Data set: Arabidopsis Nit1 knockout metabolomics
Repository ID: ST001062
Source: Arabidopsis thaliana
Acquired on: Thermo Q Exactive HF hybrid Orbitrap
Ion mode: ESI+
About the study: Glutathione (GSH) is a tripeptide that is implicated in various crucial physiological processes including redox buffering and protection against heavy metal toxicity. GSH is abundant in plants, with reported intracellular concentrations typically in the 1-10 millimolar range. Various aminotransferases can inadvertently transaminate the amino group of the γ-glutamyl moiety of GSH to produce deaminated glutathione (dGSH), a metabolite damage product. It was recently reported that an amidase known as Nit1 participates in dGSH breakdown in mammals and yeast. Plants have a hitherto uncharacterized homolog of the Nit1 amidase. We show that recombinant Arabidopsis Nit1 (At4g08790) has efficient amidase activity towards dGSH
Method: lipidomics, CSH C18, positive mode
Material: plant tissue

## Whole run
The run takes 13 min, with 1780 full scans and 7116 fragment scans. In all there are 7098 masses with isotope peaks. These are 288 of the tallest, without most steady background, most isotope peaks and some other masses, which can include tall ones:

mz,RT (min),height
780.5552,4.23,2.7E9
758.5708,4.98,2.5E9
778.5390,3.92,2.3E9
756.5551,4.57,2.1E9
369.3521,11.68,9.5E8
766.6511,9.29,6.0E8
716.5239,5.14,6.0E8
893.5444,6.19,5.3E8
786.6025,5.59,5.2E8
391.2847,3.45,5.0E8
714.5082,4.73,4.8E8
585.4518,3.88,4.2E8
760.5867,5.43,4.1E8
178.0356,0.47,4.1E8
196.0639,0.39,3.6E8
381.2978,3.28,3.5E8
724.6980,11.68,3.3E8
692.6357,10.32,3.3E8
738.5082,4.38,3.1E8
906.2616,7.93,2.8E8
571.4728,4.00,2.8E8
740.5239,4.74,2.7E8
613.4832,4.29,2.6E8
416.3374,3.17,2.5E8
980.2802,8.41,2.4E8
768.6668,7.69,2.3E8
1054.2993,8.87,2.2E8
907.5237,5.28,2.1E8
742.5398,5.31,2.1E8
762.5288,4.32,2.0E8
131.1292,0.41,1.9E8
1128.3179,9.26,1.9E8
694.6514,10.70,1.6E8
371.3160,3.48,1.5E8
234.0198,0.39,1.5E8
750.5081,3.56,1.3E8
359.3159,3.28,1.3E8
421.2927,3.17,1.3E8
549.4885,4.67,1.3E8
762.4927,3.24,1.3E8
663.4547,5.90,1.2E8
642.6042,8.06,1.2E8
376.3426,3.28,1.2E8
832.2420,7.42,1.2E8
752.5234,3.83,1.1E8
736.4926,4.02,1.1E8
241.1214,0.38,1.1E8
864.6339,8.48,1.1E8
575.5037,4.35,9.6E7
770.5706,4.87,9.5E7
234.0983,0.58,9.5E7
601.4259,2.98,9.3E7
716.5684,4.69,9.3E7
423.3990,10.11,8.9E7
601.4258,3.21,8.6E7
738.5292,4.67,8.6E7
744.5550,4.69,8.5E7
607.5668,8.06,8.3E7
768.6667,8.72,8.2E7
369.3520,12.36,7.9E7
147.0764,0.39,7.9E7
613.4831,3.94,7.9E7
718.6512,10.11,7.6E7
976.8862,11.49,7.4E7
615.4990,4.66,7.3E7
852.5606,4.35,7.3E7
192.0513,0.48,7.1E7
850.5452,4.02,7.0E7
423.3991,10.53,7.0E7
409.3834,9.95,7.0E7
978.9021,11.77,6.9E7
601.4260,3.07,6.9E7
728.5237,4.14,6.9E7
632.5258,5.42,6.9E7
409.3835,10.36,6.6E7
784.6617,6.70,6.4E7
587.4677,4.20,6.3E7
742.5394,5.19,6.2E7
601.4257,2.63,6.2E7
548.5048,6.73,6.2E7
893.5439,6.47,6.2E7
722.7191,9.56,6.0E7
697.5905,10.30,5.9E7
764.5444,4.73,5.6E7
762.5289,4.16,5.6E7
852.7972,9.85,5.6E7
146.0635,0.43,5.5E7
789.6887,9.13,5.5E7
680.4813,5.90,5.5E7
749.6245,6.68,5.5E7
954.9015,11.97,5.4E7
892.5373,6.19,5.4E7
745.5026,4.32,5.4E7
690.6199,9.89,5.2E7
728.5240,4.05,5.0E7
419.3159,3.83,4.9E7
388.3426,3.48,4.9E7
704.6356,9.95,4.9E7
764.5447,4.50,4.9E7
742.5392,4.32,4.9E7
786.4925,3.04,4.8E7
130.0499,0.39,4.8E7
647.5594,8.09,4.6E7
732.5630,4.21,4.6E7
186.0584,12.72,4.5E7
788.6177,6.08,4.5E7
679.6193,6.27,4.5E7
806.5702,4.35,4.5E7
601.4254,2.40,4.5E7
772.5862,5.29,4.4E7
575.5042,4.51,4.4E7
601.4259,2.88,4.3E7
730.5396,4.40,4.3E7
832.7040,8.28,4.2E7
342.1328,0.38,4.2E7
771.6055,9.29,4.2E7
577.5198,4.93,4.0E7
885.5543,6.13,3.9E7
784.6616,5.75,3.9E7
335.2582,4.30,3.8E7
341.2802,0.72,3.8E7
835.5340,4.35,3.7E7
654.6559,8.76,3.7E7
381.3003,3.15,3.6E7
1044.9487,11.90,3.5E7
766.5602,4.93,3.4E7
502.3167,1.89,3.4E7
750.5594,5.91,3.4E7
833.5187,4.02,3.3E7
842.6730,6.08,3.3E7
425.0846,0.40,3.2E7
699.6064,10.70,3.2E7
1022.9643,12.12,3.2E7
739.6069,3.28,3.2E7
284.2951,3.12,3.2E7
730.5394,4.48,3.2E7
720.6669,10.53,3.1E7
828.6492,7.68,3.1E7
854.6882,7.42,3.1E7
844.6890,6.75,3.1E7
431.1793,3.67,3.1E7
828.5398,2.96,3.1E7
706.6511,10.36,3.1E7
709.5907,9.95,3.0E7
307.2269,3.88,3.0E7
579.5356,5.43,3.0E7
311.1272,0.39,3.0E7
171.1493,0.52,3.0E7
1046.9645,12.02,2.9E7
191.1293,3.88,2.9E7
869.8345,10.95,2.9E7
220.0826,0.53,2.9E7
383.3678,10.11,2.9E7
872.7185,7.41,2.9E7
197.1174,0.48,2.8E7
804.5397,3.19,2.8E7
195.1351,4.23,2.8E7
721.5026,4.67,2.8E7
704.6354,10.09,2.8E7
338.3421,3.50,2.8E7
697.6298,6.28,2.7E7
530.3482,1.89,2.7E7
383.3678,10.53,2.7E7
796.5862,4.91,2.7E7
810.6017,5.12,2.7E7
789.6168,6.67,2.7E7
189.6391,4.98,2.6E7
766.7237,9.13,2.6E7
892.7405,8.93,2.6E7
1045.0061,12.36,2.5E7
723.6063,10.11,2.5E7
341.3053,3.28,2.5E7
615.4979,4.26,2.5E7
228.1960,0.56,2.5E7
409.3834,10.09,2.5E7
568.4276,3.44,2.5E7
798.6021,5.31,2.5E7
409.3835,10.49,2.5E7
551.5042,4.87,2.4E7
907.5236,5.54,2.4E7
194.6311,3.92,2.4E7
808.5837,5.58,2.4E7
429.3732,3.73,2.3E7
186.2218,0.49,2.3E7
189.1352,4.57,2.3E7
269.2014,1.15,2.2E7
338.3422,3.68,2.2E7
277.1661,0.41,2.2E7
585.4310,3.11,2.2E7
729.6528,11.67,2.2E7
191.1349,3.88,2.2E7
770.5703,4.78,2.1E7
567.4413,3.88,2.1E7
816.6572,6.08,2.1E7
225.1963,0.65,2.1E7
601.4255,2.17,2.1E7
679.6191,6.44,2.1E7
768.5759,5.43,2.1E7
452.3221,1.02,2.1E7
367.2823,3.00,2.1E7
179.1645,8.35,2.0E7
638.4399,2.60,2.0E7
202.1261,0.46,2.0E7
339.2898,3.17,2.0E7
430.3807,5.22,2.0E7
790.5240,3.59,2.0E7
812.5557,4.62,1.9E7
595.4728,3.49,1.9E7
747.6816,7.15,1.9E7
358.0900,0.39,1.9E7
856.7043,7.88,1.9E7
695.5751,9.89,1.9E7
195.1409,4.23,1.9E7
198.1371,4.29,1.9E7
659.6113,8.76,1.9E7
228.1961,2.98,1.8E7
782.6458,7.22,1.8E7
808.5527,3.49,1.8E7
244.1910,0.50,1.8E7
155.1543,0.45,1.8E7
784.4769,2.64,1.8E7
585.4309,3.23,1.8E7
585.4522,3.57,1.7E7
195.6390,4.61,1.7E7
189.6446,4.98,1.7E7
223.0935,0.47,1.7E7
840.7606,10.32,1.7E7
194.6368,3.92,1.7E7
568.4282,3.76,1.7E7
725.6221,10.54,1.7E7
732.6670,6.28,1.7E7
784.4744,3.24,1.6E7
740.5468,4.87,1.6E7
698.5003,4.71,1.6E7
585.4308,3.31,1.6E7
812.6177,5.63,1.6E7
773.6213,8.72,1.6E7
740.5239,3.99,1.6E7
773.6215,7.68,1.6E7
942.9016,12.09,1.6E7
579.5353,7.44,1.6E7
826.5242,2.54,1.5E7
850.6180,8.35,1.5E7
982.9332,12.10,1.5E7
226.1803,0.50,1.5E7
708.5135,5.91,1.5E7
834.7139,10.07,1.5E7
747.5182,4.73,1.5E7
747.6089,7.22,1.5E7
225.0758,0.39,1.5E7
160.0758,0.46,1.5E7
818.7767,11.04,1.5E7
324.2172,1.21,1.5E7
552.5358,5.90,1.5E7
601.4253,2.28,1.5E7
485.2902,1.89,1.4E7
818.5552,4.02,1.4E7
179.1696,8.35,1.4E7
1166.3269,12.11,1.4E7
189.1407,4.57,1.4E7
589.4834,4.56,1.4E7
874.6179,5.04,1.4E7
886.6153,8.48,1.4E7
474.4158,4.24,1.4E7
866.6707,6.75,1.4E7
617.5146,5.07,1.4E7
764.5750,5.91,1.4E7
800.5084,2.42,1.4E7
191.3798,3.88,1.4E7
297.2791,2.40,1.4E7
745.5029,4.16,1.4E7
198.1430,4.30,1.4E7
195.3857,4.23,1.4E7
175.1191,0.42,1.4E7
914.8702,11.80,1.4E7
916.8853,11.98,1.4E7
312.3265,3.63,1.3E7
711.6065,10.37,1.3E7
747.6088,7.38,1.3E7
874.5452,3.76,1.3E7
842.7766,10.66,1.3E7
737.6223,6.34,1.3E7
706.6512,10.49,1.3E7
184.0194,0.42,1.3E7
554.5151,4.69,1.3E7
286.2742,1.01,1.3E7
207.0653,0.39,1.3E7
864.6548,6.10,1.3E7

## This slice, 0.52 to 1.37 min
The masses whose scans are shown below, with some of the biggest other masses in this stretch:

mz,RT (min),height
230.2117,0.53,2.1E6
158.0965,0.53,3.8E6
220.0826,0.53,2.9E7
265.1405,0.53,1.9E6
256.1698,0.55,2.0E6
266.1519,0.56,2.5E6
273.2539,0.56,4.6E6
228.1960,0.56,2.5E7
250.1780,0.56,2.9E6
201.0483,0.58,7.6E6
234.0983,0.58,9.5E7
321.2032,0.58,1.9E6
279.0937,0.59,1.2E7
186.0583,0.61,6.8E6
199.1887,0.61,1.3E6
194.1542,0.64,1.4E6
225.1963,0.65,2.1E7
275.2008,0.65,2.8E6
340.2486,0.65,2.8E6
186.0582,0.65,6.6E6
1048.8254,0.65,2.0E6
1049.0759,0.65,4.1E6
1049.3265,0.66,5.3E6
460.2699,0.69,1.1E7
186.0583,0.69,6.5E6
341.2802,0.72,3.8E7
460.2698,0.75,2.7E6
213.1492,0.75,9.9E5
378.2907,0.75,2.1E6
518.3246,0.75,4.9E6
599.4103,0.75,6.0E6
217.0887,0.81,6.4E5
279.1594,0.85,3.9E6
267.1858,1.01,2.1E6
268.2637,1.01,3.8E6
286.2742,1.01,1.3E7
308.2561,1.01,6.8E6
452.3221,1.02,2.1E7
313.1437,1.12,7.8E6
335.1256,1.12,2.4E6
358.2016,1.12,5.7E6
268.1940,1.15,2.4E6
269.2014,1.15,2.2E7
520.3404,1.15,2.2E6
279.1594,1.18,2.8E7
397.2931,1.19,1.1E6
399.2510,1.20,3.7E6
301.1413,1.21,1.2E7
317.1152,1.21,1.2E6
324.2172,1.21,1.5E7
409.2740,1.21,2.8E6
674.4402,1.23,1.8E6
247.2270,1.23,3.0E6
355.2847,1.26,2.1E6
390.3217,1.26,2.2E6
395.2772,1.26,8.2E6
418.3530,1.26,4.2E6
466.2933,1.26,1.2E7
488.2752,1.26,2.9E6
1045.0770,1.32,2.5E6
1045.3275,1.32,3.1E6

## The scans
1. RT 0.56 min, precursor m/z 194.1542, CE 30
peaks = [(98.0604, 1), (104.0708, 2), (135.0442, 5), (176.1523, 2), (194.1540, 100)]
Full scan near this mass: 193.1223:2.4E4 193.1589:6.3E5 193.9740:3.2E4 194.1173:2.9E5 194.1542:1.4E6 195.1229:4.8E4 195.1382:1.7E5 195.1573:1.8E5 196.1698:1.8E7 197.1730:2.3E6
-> Best ion formula, uncertain: C12H20NO+. This ion alone may not settle the call.

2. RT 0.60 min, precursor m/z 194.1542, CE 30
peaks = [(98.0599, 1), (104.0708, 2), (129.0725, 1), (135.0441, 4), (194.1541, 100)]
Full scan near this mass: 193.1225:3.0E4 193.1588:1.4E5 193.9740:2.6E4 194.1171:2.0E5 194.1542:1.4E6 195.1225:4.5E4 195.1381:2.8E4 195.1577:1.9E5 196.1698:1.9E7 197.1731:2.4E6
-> Best ion formula, uncertain: C12H20NO+. This ion alone may not settle the call.

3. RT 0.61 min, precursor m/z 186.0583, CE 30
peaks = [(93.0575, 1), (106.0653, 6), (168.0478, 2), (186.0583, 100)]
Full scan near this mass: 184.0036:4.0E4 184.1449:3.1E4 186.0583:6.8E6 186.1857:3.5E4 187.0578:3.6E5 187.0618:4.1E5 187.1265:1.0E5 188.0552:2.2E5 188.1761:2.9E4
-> Best ion formula, uncertain: C8H12NO2S+. This spectrum alone may not be enough to confirm it.
Annotated peaks: 186.0583 precursor; 168.0478 C8H10NOS+ (loss of H2O); 106.0653 C7H8N+ (loss of CH4O2S); 93.0575 C6H7N+•

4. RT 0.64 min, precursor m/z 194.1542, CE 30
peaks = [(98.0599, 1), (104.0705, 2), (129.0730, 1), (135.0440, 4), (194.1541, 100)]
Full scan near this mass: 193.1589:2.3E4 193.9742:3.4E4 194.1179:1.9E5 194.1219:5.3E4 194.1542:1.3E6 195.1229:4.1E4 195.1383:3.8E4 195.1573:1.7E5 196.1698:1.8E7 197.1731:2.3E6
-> Composition C12H20NO+; not identified further. This ion alone may not settle the call.

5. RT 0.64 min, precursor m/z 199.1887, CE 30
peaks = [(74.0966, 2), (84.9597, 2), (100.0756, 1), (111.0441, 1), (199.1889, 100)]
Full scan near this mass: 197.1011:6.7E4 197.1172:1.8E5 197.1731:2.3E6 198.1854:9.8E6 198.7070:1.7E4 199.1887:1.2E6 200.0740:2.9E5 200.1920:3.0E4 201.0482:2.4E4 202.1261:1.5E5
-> Best ion formula, uncertain: C12H24NO+. The selected precursor is its M+1 isotope peak.

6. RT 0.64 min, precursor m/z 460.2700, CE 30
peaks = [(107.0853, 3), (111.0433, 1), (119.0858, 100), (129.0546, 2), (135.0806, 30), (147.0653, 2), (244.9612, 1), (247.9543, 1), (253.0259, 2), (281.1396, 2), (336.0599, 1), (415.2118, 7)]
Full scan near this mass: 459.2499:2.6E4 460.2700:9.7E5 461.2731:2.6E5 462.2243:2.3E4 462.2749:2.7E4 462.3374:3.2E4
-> Best ion formula, uncertain: C26H38NO6+. A better scan would help confirm this.
Annotated peaks: 415.2118 C24H31O6+ (loss of C2H7N); 135.0806 C9H11O+; 119.0858 C9H11+

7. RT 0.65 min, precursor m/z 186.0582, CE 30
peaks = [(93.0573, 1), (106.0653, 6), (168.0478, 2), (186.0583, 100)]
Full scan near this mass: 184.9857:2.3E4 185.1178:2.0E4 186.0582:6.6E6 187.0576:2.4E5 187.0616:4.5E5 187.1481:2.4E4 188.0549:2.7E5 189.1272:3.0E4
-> Best ion formula, uncertain: C8H12NO2S+. This spectrum alone may not be enough to confirm it.
Annotated peaks: 186.0583 precursor; 168.0478 C8H10NOS+ (loss of H2O); 106.0653 C7H8N+ (loss of CH4O2S); 93.0573 C6H7N+•

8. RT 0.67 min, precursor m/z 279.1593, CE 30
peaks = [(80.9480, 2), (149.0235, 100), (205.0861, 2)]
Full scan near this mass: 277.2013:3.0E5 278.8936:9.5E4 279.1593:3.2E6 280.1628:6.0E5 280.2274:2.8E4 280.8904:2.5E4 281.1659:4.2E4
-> Tentatively Dibutyl phthalate, CCCCOC(=O)c1ccccc1C(=O)OCCCC or a related isomer (C16H22O4, [M+H]+). Class: Benzene and substituted derivatives.
Annotated peaks: 149.0235 C8H5O3+
Chance of each structure for C16H22O4 [M+H]+: 47% Dibutyl phthalate, CCCCOC(=O)c1ccccc1C(=O)OCCCC; 6% Diisobutyl phthalate, CC(C)COC(=O)c1ccccc1C(=O)OCC(C)C; 6% Octyl hydrogen phthalate, CCCCCCCCOC(=O)c1ccccc1C(=O)O; 41% something else

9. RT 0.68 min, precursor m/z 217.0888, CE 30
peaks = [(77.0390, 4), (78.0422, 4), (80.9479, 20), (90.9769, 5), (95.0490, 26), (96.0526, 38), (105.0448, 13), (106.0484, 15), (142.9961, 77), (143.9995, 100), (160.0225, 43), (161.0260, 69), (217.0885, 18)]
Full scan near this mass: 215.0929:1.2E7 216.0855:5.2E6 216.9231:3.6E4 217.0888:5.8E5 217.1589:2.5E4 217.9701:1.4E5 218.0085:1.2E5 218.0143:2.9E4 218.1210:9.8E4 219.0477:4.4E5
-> Neutral losses: C4H8 to 161.0260. Fragments with one fitting formula: 95.0490 C6H7O+.

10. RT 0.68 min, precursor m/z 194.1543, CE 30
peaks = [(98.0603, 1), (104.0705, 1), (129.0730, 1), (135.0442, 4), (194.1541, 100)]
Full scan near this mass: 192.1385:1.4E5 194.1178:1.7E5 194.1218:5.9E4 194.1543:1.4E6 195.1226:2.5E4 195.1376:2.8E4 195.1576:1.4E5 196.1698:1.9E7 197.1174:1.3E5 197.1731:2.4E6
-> Best ion formula, uncertain: C12H20NO+. This ion alone may not settle the call.

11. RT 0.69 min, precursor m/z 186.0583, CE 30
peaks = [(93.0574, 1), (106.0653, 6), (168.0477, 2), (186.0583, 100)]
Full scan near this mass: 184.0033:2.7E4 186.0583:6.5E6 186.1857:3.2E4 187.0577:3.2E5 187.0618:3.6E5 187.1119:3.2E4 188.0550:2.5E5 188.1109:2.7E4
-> Best ion formula, uncertain: C8H12NO2S+. This spectrum alone may not be enough to confirm it.
Annotated peaks: 186.0583 precursor; 168.0477 C8H10NOS+ (loss of H2O); 106.0653 C7H8N+ (loss of CH4O2S); 93.0574 C6H7N+•

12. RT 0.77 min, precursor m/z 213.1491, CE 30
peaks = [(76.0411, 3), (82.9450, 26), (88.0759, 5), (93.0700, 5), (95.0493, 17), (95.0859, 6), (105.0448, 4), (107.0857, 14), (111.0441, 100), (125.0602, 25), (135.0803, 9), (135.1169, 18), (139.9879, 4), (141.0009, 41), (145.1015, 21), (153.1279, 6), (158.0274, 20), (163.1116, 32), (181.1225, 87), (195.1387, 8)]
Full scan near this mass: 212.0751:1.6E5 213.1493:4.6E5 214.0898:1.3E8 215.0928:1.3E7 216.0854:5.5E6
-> Ion C12H21O3+, likely [M+H]+ of C12H20O3; structure open.
Annotated peaks: 195.1387 C12H19O2+ (loss of H2O); 181.1225 C11H17O2+ (loss of CH4O); 163.1116 C11H15O+; 153.1279 C10H17O+ (loss of C2H4O2); 145.1015 C11H13+; 135.1169 C10H15+ (loss of C2H6O3); 135.0803 C9H11O+; 125.0602 C7H9O2+ (loss of C5H12O); 111.0441 C6H7O2+; 107.0857 C8H11+; 95.0859 C7H11+; 95.0493 C6H7O+; 93.0700 C7H9+
Chance of each structure for C12H20O3 [M+H]+: 6% 3-hexylidene-4-methoxy-5-methyloxolan-2-one, CCCCCC=C1C(=O)OC(C)C1OC; 4% 3-hexan-2-yl-4-(methoxymethyl)-2H-furan-5-one, CCCCC(C)C1=C(COC)C(=O)OC1; 4% 5-methoxy-3,4-dimethyl-5-pentylfuran-2-one, CCCCCC1(OC)OC(=O)C(C)=C1C; 86% something else

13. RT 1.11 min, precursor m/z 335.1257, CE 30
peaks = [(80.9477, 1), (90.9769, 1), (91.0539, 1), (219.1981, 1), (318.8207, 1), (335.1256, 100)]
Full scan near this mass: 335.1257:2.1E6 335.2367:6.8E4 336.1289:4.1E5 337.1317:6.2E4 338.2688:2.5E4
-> Best ion formula, uncertain: C19H20NaO4+.

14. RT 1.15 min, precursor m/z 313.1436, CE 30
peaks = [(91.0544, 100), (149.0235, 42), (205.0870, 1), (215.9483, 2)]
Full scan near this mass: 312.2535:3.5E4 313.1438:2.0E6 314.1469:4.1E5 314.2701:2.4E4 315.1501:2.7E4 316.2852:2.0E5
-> [M+H]+ of C19H20O4: Benzyl butyl phthalate, CCCCOC(=O)c1ccccc1C(=O)OCc1ccccc1, or an isomer much like it. Class: Benzene and substituted derivatives.
Annotated peaks: 149.0235 C8H5O3+; 91.0544 C7H7+

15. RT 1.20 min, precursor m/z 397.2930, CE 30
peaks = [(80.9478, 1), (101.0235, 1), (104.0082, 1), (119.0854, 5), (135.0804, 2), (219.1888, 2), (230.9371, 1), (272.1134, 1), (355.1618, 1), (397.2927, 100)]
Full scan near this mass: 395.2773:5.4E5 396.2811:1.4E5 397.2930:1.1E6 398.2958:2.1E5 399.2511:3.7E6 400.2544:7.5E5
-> Fragments with one fitting formula: 135.0804 C9H11O+, 119.0854 C9H11+, 101.0235 C4H5O3+.

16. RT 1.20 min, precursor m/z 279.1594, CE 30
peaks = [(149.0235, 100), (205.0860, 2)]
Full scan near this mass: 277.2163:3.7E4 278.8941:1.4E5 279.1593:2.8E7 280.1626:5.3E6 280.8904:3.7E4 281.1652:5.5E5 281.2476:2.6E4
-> Tentatively Dibutyl phthalate, CCCCOC(=O)c1ccccc1C(=O)OCCCC or a related isomer (C16H22O4, [M+H]+). Class: Benzene and substituted derivatives.
Annotated peaks: 149.0235 C8H5O3+
Chance of each structure for C16H22O4 [M+H]+: 47% Dibutyl phthalate, CCCCOC(=O)c1ccccc1C(=O)OCCCC; 8% Diisobutyl phthalate, CC(C)COC(=O)c1ccccc1C(=O)OCC(C)C; 6% Octyl hydrogen phthalate, CCCCCCCCOC(=O)c1ccccc1C(=O)O; 4% MEHP, CCCCC(CC)COC(=O)c1ccccc1C(=O)O; 35% something else

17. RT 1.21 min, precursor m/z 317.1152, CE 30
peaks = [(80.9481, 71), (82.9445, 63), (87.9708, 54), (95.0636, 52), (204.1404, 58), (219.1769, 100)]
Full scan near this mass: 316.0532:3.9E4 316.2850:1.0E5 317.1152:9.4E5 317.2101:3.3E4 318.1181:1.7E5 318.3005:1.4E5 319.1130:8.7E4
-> Composition C16H22KO4+; not identified further. This ion alone may not settle the call.

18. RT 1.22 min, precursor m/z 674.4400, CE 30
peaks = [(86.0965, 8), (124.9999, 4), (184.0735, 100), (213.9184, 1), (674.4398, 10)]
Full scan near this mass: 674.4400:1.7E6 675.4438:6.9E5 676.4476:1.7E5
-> Best ion formula, uncertain: C35H65NO9P+. Class: Glycerophospholipids.
Annotated peaks: 674.4398 precursor; 184.0735 C5H15NO4P+; 86.0965 C5H12N+

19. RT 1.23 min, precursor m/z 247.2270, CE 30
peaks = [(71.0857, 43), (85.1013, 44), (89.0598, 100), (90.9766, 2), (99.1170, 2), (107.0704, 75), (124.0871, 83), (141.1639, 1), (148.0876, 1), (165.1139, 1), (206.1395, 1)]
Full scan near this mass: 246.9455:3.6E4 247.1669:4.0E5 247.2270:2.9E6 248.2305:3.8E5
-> Tentatively 2-(2-decoxyethoxy)ethanol, CCCCCCCCCCOCCOCCO or a related isomer (C14H30O3, [M+H]+). Class: Organooxygen compounds.
Annotated peaks: 107.0704 C4H11O3+; 85.1013 C6H13+; 71.0857 C5H11+

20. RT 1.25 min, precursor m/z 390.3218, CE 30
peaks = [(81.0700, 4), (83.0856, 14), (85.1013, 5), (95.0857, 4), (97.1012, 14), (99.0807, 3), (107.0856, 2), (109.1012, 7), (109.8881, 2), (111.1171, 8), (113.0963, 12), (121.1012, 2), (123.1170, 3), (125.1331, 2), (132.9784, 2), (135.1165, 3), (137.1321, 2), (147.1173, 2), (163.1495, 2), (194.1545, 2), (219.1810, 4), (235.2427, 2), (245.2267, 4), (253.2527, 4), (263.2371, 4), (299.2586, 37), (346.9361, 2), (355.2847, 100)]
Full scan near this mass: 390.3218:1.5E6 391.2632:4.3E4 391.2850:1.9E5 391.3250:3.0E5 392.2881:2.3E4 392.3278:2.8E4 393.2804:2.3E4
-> Probably MG 18:1;O, C21H40O5, as [M+NH4]+.
Annotated peaks: 355.2847 C21H39O4+ (loss of H2O + NH3); 299.2586 C18H35O3+ (loss of C3H9NO2); 263.2371 C18H31O+; 113.0963 C7H13O+; 111.1171 C8H15+; 109.1012 C8H13+; 97.1012 C7H13+; 95.0857 C7H11+; 85.1013 C6H13+; 83.0856 C6H11+; 81.0700 C6H9+

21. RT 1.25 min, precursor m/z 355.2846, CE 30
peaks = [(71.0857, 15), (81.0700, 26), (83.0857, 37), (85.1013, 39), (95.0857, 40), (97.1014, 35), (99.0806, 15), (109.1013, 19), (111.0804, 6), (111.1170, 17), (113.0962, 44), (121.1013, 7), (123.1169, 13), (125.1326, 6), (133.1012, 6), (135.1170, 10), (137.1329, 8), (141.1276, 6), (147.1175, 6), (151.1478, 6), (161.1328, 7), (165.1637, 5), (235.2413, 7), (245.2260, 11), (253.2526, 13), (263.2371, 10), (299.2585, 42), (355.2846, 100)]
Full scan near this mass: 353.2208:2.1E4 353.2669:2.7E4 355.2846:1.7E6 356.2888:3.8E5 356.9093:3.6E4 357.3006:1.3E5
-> Elutes with scan 20, and the two masses fit one molecule, C21H40O5, as [M+NH4]+ there and [M+H-H2O]+ here. So this ion is probably C21H39O4+.
Annotated peaks: 355.2846 precursor; 299.2585 C18H35O3+ (loss of C3H4O); 263.2371 C18H31O+ (loss of C3H8O3); 253.2526 C17H33O+; 245.2260 C18H29+; 165.1637 C12H21+; 161.1328 C12H17+; 151.1478 C11H19+; 147.1175 C11H15+; 141.1276 C9H17O+; 137.1329 C10H17+; 135.1170 C10H15+; 133.1012 C10H13+; 125.1326 C9H17+; 123.1169 C9H15+; 113.0962 C7H13O+; 111.1170 C8H15+; 111.0804 C7H11O+; 109.1013 C8H13+; 99.0806 C6H11O+; 97.1014 C7H13+; 95.0857 C7H11+; 85.1013 C6H13+; 83.0857 C6H11+; 81.0700 C6H9+; 71.0857 C5H11+

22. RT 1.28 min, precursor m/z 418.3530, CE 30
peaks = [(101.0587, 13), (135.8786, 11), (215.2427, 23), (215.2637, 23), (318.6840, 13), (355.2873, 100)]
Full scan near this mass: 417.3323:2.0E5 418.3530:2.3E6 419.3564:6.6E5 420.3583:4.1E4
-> Best ion formula, uncertain: C23H48NO5+. A better scan would help confirm this.

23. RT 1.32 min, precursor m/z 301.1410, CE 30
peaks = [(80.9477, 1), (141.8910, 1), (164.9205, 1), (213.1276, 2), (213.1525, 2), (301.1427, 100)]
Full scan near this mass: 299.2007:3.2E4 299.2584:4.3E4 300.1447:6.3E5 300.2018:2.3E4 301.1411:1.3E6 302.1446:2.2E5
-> Composition C16H22NaO4+; not identified further. This ion alone may not settle the call.

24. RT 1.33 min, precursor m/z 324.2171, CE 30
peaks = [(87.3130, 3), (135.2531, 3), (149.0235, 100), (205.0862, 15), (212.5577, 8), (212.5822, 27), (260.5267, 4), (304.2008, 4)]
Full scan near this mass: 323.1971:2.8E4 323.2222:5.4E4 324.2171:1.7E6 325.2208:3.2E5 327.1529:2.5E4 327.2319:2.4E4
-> Ion C18H30NO4+, likely [M+NH4]+ of C18H26O4; structure open. Class: Benzene and substituted derivatives.
Annotated peaks: 149.0235 C8H5O3+
Chance of each structure for C18H26O4 [M+NH4]+: 12% 1-O-butyl 2-O-hexyl benzene-1,2-dicarboxylate, CCCCCCOC(=O)c1ccccc1C(=O)OCCCC; 88% something else

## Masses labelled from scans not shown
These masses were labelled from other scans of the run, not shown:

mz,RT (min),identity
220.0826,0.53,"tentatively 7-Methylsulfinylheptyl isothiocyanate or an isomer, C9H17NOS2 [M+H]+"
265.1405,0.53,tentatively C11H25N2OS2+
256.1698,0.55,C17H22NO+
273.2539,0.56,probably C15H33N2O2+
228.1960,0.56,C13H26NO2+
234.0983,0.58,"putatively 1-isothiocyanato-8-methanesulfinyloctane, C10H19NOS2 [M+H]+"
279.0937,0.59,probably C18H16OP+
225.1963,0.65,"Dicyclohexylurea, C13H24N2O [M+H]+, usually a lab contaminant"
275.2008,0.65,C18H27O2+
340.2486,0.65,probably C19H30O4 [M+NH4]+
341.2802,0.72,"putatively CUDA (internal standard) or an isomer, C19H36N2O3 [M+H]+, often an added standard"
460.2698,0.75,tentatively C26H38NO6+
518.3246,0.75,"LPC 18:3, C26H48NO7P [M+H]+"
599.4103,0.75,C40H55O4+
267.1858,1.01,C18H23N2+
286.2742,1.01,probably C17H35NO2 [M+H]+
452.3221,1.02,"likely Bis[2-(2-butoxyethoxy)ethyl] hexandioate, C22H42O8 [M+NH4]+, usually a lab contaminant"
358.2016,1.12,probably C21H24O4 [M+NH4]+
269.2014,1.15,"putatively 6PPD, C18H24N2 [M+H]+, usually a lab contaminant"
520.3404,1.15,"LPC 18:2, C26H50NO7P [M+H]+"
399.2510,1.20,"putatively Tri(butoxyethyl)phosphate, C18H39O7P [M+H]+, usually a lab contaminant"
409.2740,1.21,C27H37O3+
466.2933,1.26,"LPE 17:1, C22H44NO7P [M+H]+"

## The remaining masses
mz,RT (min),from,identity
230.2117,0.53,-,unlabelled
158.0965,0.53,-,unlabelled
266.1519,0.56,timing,probably [M+K]+ of the molecule that gives 228.1960 (C13H25NO2)
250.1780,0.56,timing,probably [M+Na]+ of the molecule that gives 228.1960 (C13H25NO2)
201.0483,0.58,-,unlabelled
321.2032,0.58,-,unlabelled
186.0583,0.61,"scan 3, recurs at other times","tentatively C8H12NO2S+ (perhaps background, or a peak's tail)"
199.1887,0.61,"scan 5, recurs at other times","perhaps an isotope peak of C12H24NO+ (perhaps background, or a peak's tail)"
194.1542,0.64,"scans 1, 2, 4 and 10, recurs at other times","tentatively C12H20NO+ (perhaps background, or a peak's tail)"
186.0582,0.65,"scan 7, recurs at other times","tentatively C8H12NO2S+ (perhaps background, or a peak's tail)"
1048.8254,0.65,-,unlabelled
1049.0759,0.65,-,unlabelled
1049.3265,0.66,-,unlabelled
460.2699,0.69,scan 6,tentatively C26H38NO6+
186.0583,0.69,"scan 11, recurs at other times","tentatively C8H12NO2S+ (perhaps background, or a peak's tail)"
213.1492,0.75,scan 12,probably C12H20O3 [M+H]+
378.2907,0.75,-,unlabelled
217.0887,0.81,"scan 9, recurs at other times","unlabelled (perhaps background, or a peak's tail)"
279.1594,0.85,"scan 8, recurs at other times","tentatively Dibutyl phthalate or an isomer, C16H22O4 [M+H]+, usually a lab contaminant (perhaps background, or a peak's tail)"
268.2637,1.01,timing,probably [M+H-H2O]+ of the molecule that gives 286.2742 (C17H35NO2)
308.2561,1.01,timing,probably [M+Na]+ of the molecule that gives 286.2742 (C17H35NO2)
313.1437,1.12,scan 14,"Benzyl butyl phthalate or an isomer, C19H20O4 [M+H]+, usually a lab contaminant"
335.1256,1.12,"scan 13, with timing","probably [M+Na]+ of the molecule that gives 313.1437 (Benzyl butyl phthalate or an isomer), usually a lab contaminant"
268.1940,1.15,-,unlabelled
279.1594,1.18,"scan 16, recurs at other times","tentatively Dibutyl phthalate or an isomer, C16H22O4 [M+H]+, usually a lab contaminant (perhaps background, or a peak's tail)"
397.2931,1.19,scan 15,unlabelled
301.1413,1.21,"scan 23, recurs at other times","probably C16H22NaO4+ (perhaps background, or a peak's tail)"
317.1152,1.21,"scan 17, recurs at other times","probably C16H22KO4+ (perhaps background, or a peak's tail)"
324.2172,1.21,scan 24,probably C18H26O4 [M+NH4]+
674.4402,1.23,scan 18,tentatively C35H65NO9P+
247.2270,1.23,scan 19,"tentatively 2-(2-decoxyethoxy)ethanol or an isomer, C14H30O3 [M+H]+, usually a lab contaminant"
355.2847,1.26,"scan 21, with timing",probably [M+H-H2O]+ of the molecule that gives 390.3217 (likely MG 18:1;O)
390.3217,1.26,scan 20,"likely MG 18:1;O, C21H40O5 [M+NH4]+"
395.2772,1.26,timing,probably [M+Na]+ of the molecule that gives 390.3217 (likely MG 18:1;O)
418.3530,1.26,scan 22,tentatively C23H48NO5+
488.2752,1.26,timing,probably [M+Na]+ of the molecule that gives 466.2933 (LPE 17:1)
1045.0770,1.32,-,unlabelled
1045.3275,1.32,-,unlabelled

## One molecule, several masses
- At 0.56 min, 3 masses probably come from one molecule, C13H25NO2: 228.1960 [M+H]+, 250.1780 [M+Na]+ and 266.1519 [M+K]+.
- At 1.01 min, 3 masses probably come from one molecule, C17H35NO2: 286.2742 [M+H]+, 308.2561 [M+Na]+ and 268.2637 [M+H-H2O]+.
- At 1.12 min, 2 masses probably come from one molecule, Benzyl butyl phthalate or an isomer (C19H20O4), usually a lab contaminant: 313.1437 [M+H]+ and 335.1256 [M+Na]+.
- At 1.26 min, 3 masses probably come from one molecule, likely MG 18:1;O (C21H40O5): 390.3217 [M+NH4]+, 395.2772 [M+Na]+ and 355.2847 [M+H-H2O]+.
- At 1.26 min, 2 masses probably come from one molecule, LPE 17:1 (C22H44NO7P): 466.2933 [M+H]+ and 488.2752 [M+Na]+.